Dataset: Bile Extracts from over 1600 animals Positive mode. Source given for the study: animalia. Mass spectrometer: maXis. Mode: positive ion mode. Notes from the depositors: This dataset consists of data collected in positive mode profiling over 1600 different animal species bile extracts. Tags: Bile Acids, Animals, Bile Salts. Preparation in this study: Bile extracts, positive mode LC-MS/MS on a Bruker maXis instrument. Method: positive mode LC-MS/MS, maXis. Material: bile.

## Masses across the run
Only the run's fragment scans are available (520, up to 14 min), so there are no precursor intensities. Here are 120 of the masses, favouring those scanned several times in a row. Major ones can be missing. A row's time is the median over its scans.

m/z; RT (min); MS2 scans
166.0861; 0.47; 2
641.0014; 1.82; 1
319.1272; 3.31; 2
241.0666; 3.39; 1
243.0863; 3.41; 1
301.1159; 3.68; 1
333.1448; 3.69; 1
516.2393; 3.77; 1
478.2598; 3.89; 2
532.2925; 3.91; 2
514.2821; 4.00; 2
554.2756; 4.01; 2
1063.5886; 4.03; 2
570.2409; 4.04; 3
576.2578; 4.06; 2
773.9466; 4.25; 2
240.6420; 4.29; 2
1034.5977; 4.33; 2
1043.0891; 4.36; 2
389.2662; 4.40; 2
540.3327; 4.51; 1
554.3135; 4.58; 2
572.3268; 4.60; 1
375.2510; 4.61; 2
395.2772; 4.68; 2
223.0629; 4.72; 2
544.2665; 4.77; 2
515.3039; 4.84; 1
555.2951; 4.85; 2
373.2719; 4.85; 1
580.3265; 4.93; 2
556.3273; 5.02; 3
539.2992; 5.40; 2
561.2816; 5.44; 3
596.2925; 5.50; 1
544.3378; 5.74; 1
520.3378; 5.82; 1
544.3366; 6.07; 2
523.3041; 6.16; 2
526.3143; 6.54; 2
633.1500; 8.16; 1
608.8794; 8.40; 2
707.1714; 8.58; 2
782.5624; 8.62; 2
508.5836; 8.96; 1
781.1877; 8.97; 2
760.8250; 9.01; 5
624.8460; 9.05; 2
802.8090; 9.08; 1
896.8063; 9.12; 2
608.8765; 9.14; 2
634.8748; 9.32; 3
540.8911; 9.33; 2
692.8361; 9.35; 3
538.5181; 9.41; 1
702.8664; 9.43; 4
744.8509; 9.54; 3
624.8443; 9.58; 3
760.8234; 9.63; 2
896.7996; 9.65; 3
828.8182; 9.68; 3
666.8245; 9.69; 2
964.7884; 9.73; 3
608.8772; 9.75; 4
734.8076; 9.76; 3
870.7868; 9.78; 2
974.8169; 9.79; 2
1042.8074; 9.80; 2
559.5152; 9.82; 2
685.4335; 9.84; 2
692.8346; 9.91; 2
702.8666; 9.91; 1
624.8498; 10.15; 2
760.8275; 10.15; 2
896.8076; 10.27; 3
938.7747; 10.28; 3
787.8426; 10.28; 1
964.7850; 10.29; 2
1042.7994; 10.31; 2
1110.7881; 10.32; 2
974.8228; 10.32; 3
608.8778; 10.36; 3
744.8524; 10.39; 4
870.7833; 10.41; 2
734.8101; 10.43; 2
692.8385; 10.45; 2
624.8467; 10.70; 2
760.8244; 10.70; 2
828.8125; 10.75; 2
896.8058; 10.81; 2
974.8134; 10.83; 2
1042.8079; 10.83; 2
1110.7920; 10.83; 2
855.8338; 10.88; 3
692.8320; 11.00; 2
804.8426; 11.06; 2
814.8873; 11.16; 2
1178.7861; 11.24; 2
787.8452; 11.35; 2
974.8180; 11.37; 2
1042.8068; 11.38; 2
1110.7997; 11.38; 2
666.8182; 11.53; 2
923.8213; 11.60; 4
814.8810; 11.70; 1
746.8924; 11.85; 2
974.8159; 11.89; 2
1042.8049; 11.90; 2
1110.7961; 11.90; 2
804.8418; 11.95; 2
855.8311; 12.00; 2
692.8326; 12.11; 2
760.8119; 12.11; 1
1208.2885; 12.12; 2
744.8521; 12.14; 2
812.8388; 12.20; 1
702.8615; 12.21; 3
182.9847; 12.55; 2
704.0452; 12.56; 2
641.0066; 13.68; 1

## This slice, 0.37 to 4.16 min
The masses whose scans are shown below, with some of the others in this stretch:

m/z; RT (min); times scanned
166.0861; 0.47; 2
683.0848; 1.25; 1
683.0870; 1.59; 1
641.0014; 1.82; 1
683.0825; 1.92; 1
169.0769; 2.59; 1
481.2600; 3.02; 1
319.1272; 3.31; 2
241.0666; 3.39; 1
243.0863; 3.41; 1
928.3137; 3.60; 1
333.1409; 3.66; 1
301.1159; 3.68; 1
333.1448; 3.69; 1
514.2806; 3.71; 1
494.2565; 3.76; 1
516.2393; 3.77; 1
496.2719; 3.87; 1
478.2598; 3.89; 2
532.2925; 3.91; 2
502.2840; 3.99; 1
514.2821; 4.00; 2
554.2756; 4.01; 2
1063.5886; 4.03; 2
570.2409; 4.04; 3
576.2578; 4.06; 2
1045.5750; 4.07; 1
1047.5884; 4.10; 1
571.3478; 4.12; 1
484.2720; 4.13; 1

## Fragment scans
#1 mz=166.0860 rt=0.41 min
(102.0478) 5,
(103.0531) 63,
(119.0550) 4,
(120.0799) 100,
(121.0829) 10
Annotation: C9H12NO2+; most likely C9H11NO2 as [M+H]+. No structure assigned.
Structure candidates for C9H11NO2 [M+H]+, most likely first:
- Phenylalanine, NC(Cc1ccccc1)C(=O)O (38%)
- none of these (62%)

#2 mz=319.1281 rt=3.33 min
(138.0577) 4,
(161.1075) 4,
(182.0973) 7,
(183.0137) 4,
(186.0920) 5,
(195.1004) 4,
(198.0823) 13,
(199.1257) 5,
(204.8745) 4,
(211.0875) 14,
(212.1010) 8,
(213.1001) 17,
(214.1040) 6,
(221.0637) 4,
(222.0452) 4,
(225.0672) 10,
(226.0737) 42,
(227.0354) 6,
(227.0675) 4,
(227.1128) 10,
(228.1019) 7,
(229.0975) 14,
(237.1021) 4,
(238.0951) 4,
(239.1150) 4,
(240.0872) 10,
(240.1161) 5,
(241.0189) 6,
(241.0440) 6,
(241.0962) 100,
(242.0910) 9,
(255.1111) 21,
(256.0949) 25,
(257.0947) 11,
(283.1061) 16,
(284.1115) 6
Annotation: Losses from the precursor: 2 H2O to 283.1061, CH2O2 + H2O to 255.1111. C16H19N2O5+; most likely C16H18N2O5 as [M+H]+. No structure assigned.
Structure candidates for C16H18N2O5 [M+H]+, most likely first:
- C=CC1=C(C)C(O)(C=C2NC(=O)C(CCC(=O)O)=C2C)NC1=O (9%)
- C=CC1=C(C)C(=O)NC1(O)C=C1NC(=O)C(CCC(=O)O)=C1C (8%)
- C=CC1=C(C)C(=O)NC1=CC1(O)NC(=O)C(CCC(=O)O)=C1C (5%)
- none of these (78%)

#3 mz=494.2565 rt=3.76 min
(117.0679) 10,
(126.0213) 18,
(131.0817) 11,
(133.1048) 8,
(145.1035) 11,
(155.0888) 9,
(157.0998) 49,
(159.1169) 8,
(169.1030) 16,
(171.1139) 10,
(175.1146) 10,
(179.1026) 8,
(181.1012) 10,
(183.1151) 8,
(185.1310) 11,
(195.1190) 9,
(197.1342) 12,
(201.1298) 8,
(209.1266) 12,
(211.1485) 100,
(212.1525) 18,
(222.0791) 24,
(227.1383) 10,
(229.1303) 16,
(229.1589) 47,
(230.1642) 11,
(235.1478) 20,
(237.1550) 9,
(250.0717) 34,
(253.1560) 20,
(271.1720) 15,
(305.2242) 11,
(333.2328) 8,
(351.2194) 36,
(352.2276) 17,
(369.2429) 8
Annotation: Tentative composition C26H40NO6S+. This scan alone may not settle the call.

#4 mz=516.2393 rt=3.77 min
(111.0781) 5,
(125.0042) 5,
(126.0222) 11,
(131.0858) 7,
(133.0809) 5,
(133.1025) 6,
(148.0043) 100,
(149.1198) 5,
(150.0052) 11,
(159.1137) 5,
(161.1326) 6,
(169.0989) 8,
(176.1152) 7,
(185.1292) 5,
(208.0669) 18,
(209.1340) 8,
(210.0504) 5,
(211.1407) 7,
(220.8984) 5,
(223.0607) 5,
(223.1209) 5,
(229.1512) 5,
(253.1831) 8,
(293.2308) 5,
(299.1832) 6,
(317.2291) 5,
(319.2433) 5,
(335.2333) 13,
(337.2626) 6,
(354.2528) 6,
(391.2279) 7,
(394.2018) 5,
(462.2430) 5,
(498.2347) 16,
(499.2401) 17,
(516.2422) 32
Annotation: Tentative composition C26H39NNaO6S+. This ion alone may not settle the call.

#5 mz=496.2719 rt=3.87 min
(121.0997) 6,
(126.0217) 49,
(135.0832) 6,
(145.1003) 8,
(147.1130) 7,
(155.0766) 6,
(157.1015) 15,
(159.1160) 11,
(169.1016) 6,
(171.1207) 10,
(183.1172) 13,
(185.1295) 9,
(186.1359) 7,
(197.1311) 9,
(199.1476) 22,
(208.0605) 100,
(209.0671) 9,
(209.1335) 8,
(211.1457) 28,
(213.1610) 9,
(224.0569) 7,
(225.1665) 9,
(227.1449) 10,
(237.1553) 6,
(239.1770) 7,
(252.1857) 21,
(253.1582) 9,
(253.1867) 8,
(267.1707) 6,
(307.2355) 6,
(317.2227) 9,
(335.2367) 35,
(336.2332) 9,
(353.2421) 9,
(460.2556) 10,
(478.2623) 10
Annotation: Assigned product ions: 211.1457 C16H19+, 208.0605 C10H10NO4+, 126.0217 C2H8NO3S+. The ion is C26H42NO6S+. Likely class: Steroids and steroid derivatives.

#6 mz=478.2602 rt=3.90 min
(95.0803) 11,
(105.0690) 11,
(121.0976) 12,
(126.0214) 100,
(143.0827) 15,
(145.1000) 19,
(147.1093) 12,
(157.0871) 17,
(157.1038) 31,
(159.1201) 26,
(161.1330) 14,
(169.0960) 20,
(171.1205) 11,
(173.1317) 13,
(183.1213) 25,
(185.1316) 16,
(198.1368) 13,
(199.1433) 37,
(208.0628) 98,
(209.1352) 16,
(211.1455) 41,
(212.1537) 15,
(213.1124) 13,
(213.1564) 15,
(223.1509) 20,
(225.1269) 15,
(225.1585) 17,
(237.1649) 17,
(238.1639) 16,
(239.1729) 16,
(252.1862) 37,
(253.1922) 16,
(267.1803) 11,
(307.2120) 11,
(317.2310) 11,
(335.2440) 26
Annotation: Fragments: 211.1455 C16H19+, 208.0628 C7H14NO4S+, 126.0214 C2H8NO3S+. C26H40NO5S+; most likely C26H43NO7S as [M+H-2H2O]+. No structure assigned.

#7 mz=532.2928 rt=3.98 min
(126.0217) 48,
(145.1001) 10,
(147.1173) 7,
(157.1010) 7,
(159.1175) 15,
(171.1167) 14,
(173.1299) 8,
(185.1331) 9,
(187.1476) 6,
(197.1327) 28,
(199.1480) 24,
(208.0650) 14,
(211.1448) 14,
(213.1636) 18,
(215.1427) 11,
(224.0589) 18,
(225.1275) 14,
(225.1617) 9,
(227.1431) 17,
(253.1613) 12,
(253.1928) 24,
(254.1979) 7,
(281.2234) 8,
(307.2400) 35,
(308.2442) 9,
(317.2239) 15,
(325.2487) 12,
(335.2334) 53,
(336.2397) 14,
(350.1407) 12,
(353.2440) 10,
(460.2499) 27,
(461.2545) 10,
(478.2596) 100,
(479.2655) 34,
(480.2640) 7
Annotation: Assigned product ions: 478.2596 C26H40NO5S+, 460.2499 C26H38NO4S+, 335.2334 C24H31O+, 307.2400 C23H31+, 197.1327 C15H17+, 126.0217 C2H8NO3S+. The ion is C26H46NO8S+.

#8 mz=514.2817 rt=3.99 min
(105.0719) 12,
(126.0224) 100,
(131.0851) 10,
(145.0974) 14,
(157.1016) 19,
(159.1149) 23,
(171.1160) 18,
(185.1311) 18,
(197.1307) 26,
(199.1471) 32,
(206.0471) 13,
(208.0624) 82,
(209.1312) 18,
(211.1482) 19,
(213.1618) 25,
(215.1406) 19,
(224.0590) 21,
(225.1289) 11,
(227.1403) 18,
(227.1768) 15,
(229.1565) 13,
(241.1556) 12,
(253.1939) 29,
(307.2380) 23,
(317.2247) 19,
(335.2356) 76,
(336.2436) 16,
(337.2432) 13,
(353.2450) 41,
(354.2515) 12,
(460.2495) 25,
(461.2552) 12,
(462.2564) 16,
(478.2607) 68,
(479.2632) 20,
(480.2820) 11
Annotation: Peaks explained: 478.2607 C26H40NO5S+, 353.2450 C24H33O2+, 126.0224 C2H8NO3S+. The ion is C26H44NO7S+.

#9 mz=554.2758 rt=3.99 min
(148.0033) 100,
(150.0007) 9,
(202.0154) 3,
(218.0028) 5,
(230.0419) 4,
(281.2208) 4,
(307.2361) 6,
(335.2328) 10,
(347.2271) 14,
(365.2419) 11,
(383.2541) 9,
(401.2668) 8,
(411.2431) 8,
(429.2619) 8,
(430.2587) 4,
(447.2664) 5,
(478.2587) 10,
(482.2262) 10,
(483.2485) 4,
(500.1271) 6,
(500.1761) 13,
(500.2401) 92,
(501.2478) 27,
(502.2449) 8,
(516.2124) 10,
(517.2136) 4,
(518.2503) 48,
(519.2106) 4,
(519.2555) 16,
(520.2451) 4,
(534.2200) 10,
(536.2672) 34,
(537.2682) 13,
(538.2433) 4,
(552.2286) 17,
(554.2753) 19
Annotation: Losses from the precursor: H2O to 536.2672, 2 H2O to 518.2503, 3 H2O to 500.2401. Fragments: 538.2433 C25H41NNaO8S+, 536.2672 C26H43NNaO7S+, 447.2664 C24H40NaO6+. [M+Na]+ of C26H45NO8S; a weak lead is CC(CC(O)C(=O)NCCS(=O)(=O)O)C1CCC2C3C(O)CC4CC(O)CCC4(C)C3CC(O)C12C or something close to it.
Structure candidates for C26H45NO8S [M+Na]+, most likely first:
- CC(CC(O)C(=O)NCCS(=O)(=O)O)C1CCC2C3C(O)CC4CC(O)CCC4(C)C3CC(O)C12C (39%)
- CC(CC(O)C(=O)NCCS(=O)(=O)O)C1CC(O)C2C3C(O)CC4CC(O)CCC4(C)C3CCC12C (5%)
- none of these (56%)

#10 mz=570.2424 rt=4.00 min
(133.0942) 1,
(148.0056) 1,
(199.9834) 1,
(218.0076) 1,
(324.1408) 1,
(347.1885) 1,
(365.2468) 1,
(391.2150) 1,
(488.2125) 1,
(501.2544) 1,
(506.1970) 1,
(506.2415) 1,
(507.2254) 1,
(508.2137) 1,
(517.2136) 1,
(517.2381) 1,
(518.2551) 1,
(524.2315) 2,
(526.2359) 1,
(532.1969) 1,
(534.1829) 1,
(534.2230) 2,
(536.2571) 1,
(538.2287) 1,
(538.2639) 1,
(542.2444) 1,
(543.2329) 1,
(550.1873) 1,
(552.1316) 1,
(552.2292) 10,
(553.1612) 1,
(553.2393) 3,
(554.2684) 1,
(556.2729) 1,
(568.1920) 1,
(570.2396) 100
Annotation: Fragments: 552.2292 C28H32F2N7OS+, 534.2230 C28H30F2N7S+. Formula C28H33F2N7O2S ([M+H]+), rings plus double bonds: 15. No structure assigned.

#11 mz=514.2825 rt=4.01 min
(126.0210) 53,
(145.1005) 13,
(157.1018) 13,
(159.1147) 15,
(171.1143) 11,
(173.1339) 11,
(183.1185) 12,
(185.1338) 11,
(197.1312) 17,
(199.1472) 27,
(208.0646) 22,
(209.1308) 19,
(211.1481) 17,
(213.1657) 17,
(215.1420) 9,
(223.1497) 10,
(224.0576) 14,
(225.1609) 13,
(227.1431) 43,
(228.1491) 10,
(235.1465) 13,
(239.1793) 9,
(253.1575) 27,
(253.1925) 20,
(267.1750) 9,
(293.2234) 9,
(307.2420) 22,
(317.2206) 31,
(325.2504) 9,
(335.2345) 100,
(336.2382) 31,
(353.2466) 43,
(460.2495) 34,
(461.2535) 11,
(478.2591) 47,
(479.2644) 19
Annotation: Assigned product ions: 478.2591 C26H40NO5S+, 460.2495 C26H38NO4S+, 335.2345 C24H31O+, 253.1575 C18H21O+, 227.1431 C16H19O+, 126.0210 C2H8NO3S+. The ion is C26H44NO7S+.

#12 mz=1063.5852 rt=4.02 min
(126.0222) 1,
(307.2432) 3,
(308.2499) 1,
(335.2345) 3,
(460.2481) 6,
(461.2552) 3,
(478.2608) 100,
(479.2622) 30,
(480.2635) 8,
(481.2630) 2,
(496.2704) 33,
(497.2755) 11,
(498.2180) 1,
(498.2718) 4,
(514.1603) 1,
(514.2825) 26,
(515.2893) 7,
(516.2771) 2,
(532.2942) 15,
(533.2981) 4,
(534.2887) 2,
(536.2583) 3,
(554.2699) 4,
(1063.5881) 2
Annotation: C52H91N2O16S2+; most likely C26H45NO8S as [2M+H]+. No structure assigned. This ion alone may not settle the call.

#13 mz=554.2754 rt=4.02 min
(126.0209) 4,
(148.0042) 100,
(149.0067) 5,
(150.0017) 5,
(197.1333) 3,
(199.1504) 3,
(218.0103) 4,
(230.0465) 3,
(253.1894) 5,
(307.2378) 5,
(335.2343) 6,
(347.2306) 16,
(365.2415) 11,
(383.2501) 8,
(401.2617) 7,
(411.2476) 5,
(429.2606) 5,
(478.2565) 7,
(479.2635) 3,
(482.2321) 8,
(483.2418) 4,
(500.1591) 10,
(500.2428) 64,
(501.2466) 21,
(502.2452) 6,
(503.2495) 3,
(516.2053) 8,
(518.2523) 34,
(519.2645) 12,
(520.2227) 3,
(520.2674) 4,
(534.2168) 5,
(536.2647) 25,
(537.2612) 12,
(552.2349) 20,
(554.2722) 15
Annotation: Losses from the precursor: H2O to 536.2647, 2 H2O to 518.2523, 3 H2O to 500.2428. Peaks explained: 536.2647 C26H43NNaO7S+, 401.2617 C23H38NaO4+. [M+Na]+ of C26H45NO8S; a weak lead is CC(CC(O)C(=O)NCCS(=O)(=O)O)C1CCC2C3C(O)CC4CC(O)CCC4(C)C3CC(O)C12C or something close to it.
Structure candidates for C26H45NO8S [M+Na]+, most likely first:
- CC(CC(O)C(=O)NCCS(=O)(=O)O)C1CCC2C3C(O)CC4CC(O)CCC4(C)C3CC(O)C12C (39%)
- CC(CC(O)C(=O)NCCS(=O)(=O)O)C1CC(O)C2C3C(O)CC4CC(O)CCC4(C)C3CCC12C (5%)
- none of these (56%)

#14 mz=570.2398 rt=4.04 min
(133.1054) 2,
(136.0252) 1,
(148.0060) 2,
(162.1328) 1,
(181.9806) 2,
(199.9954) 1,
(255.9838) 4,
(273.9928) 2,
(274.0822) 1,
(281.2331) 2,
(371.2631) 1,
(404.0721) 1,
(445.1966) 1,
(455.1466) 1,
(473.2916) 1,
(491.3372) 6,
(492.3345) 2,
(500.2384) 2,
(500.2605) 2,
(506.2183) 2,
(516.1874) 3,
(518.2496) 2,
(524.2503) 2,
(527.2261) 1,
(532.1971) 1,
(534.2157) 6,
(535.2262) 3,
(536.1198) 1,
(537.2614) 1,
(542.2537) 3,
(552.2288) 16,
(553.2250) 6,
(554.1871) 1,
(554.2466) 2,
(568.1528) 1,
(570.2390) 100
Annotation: Losses from the precursor: H2O to 552.2288, 2 H2O to 534.2157.

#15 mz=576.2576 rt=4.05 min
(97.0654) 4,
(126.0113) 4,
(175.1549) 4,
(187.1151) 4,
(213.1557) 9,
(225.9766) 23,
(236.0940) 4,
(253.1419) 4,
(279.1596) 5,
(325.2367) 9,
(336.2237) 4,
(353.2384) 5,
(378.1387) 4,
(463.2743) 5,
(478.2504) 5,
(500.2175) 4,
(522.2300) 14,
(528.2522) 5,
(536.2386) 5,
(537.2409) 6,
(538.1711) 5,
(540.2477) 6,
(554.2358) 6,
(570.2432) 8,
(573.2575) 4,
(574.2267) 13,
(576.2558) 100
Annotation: Elutes with scan 9, and together they fit one molecule, C26H45NO8S, as [M+Na]+ there and [M+2Na-H]+ here. From this scan alone: Losses from the precursor: CH4S to 528.2522, 3 H2O to 522.2300.

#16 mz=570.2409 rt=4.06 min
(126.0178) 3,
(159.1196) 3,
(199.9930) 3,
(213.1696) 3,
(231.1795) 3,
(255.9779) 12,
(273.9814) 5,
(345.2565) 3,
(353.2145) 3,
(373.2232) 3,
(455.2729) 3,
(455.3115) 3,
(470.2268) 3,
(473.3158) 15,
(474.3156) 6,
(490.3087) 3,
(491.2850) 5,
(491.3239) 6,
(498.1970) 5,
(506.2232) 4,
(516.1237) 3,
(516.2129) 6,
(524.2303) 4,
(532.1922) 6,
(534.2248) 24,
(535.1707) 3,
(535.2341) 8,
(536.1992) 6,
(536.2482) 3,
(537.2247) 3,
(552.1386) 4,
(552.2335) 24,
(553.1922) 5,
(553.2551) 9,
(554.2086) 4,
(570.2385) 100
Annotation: Losses from the precursor: H2O to 552.2335, 3 H2O to 516.2129, CH2O2 + H2O to 506.2232.

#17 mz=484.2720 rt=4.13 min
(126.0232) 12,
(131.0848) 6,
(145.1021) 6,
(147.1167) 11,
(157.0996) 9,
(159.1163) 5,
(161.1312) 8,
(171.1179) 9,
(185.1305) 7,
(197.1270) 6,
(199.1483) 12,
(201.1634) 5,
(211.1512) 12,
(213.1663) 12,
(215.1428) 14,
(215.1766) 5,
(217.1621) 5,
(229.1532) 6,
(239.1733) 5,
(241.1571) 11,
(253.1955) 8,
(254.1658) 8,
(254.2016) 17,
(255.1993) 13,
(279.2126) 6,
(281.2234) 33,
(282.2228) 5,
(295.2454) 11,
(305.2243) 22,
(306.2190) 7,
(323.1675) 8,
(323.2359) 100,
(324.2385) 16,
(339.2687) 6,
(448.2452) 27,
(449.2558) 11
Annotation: Fragments: 305.2243 C23H29+, 281.2234 C21H29+, 215.1428 C15H19O+, 213.1663 C13H25S+. The ion is C25H42NO6S+.

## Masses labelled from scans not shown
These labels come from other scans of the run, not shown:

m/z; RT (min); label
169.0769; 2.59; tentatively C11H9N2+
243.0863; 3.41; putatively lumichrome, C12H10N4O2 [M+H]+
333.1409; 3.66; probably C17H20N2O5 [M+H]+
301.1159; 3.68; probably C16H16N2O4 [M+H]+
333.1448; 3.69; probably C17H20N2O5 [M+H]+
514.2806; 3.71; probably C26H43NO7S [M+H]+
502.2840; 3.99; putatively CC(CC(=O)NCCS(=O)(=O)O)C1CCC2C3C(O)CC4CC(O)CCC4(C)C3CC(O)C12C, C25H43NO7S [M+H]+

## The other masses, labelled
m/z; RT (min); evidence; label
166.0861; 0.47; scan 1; probably C9H11NO2 [M+H]+
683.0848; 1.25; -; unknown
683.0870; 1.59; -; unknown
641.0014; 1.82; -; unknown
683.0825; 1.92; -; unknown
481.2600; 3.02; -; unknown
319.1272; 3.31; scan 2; probably C16H18N2O5 [M+H]+
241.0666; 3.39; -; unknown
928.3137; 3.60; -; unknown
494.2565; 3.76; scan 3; tentatively C26H40NO6S+
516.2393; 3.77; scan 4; tentatively C26H39NNaO6S+
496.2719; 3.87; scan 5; C26H42NO6S+
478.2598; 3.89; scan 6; probably C26H43NO7S [M+H-2H2O]+
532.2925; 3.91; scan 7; C26H46NO8S+
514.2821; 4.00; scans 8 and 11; C26H44NO7S+
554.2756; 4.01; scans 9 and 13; tentatively CC(CC(O)C(=O)NCCS(=O)(=O)O)C1CCC2C3C(O)CC4CC(O)CCC4(C)C3CC(O)C12C or an isomer, C26H45NO8S [M+Na]+
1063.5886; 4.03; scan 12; probably C26H45NO8S [2M+H]+
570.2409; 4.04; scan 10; probably C28H33F2N7O2S [M+H]+
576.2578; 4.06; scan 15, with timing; probably [M+2Na-H]+ of the molecule that gives 554.2756 (C26H45NO8S)
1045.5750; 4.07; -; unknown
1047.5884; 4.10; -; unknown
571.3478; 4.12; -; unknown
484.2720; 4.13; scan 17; C25H42NO6S+

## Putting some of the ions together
- At 4.01 min, 2 masses probably come from one molecule, tentatively CC(CC(O)C(=O)NCCS(=O)(=O)O)C1CCC2C3C(O)CC4CC(O)CCC4(C)C3CC(O)C12C or an isomer (C26H45NO8S): 554.2756 [M+Na]+ and 576.2578 [M+2Na-H]+.